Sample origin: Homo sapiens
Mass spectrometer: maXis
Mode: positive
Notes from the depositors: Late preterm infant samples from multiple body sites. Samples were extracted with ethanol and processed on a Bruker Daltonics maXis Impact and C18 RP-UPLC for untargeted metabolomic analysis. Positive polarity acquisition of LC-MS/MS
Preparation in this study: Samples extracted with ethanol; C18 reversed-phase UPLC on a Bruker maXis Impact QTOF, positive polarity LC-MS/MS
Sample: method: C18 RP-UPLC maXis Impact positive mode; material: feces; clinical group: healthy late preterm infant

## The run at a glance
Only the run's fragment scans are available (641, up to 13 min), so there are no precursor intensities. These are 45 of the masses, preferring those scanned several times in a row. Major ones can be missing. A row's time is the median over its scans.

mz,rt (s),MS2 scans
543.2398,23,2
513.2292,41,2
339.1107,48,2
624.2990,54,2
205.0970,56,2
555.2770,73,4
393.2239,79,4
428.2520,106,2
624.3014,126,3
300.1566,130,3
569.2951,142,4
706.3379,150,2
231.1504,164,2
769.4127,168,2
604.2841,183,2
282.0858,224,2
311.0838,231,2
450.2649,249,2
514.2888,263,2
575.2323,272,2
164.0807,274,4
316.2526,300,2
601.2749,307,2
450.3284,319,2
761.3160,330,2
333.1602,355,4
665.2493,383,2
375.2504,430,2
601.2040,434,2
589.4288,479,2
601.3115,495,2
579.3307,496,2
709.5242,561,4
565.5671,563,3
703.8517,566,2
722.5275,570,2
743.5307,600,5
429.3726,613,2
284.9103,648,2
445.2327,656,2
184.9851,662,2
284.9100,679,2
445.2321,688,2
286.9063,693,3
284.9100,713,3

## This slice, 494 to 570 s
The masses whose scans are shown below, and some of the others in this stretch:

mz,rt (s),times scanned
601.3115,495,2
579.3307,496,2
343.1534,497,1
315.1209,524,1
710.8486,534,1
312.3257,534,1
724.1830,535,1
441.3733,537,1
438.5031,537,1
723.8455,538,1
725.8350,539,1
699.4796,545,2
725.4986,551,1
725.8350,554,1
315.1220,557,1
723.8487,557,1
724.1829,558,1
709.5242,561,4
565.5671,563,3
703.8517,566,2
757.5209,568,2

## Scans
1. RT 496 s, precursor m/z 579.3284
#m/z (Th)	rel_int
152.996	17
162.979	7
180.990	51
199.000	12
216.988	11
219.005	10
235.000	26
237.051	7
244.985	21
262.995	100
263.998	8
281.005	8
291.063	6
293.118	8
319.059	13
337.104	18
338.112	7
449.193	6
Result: Best ion formula, uncertain: C28H52O10P+.
Peaks:
152.996: C3H6O5P+
162.979: C4H4O5P+
180.990: C4H6O6P+
199.000: C4H8O7P+
216.988: C7H6O6P+
219.005: C7H8O6P+
235.000: C7H8O7P+
237.051: C8H14O6P+
244.985: C8H6O7P+
281.005: C8H10O9P+
337.104: C13H22O8P+
449.193: C20H34O9P+

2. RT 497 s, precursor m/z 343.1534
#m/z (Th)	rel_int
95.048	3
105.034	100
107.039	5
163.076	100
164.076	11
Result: [M+H]+ of C20H22O5; probably Di(propylene glycol) dibenzoate, CC(COCC(C)OC(=O)c1ccccc1)OC(=O)c1ccccc1 or a near isomer. Likely class: Benzene and substituted derivatives.
Peaks:
105.034: C7H5O+
163.076: C10H11O2+
Chance of each structure for C20H22O5 [M+H]+:
Di(propylene glycol) dibenzoate, CC(COCC(C)OC(=O)c1ccccc1)OC(=O)c1ccccc1 0.21
2-(2-benzoyloxypropoxy)propyl benzoate, CC(COC(=O)c1ccccc1)OCC(C)OC(=O)c1ccccc1 0.10
3-(3-benzoyloxypropoxy)propyl benzoate, O=C(OCCCOCCCOC(=O)c1ccccc1)c1ccccc1 0.09
2-(1-benzoyloxypropan-2-yloxy)propyl benzoate, CC(COC(=O)c1ccccc1)OC(C)COC(=O)c1ccccc1 0.08
not listed 0.52

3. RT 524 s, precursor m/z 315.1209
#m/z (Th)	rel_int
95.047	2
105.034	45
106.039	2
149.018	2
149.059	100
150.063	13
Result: Likely Diethylene glycol dibenzoate, O=C(OCCOCCOC(=O)c1ccccc1)c1ccccc1 (C18H18O5, [M+H]+). This scan alone may not settle the call.
Peaks:
105.034: C7H5O+ benzoyl
149.059: C9H9O2+
Chance of each structure for C18H18O5 [M+H]+:
Diethylene glycol dibenzoate, O=C(OCCOCCOC(=O)c1ccccc1)c1ccccc1 0.81
not listed 0.19

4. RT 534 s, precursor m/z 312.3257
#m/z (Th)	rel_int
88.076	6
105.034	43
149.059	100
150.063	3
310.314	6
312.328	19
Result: The ion is C20H42NO+. This scan alone may not settle the call. Much of the strong signal is not assigned to this ion.

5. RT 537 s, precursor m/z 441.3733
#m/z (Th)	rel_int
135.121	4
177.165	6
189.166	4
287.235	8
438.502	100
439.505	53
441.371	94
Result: The ion is C30H49O2+. This scan alone may not settle the call. Much of the strong signal is not assigned to this ion.

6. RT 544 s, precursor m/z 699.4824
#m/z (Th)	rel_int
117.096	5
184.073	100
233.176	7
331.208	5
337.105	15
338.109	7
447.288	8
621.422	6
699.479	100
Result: Ranked ion formulas (unconfirmed): C47H60FN4+, score 0.33.

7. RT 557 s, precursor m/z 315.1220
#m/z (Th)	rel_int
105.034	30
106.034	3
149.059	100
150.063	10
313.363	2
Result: Likely Diethylene glycol dibenzoate, O=C(OCCOCCOC(=O)c1ccccc1)c1ccccc1 (C18H18O5, [M+H]+). This scan alone may not settle the call.
Peaks:
105.034: C7H5O+ benzoyl
149.059: C9H9O2+
Chance of each structure for C18H18O5 [M+H]+:
Diethylene glycol dibenzoate, O=C(OCCOCCOC(=O)c1ccccc1)c1ccccc1 0.74
not listed 0.26

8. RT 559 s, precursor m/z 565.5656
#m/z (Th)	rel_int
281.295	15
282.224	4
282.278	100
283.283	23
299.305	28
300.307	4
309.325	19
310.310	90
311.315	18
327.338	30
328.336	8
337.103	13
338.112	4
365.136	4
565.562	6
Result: [M+H]+ of C36H72N2O2; probably N-[2-(hexadecanoylamino)ethyl]octadecanamide, CCCCCCCCCCCCCCCCCC(=O)NCCNC(=O)CCCCCCCCCCCCCCC or a near isomer. Likely class: Fatty Acyls.
Peaks:
281.295: C18H37N2+
282.278: C18H36NO+
299.305: C18H39N2O+
309.325: C20H41N2+
310.310: C20H40NO+
327.338: C20H43N2O+
565.562: precursor

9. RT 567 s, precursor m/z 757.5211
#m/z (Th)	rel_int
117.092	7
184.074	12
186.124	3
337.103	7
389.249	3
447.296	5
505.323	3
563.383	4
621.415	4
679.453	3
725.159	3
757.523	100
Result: Best ion formula, uncertain: C42H75N2NaO6P+. This ion alone may not settle the call.
Peaks:
117.092: C6H13O2+
186.124: C11H17NNa+
757.523: precursor

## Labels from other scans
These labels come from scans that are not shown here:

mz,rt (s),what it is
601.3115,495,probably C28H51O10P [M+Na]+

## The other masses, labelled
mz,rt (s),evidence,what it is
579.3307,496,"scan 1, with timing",probably [M+H]+ of the molecule that gives 601.3115 (C28H51O10P)
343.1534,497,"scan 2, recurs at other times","likely Di(propylene glycol) dibenzoate or an isomer, C20H22O5 [M+H]+, usually a lab contaminant (perhaps background, or a peak's tail)"
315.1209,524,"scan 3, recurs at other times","likely Diethylene glycol dibenzoate, C18H18O5 [M+H]+, usually a lab contaminant (perhaps background, or a peak's tail)"
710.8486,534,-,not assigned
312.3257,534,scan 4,probably C20H42NO+ (the spectrum may be mixed)
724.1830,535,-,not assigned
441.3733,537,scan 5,probably C30H49O2+ (the spectrum may be mixed)
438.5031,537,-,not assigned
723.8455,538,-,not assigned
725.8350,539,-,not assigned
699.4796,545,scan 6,not assigned
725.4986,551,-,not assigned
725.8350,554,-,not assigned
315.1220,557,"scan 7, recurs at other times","likely Diethylene glycol dibenzoate, C18H18O5 [M+H]+, usually a lab contaminant (perhaps background, or a peak's tail)"
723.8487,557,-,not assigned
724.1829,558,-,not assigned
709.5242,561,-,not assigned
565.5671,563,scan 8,"likely N-[2-(hexadecanoylamino)ethyl]octadecanamide or an isomer, C36H72N2O2 [M+H]+, usually a lab contaminant"
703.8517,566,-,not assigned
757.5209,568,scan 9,tentatively C42H75N2NaO6P+

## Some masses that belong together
- At 495 s, 2 masses probably come from one molecule, C28H51O10P: 601.3115 [M+Na]+ and 579.3307 [M+H]+.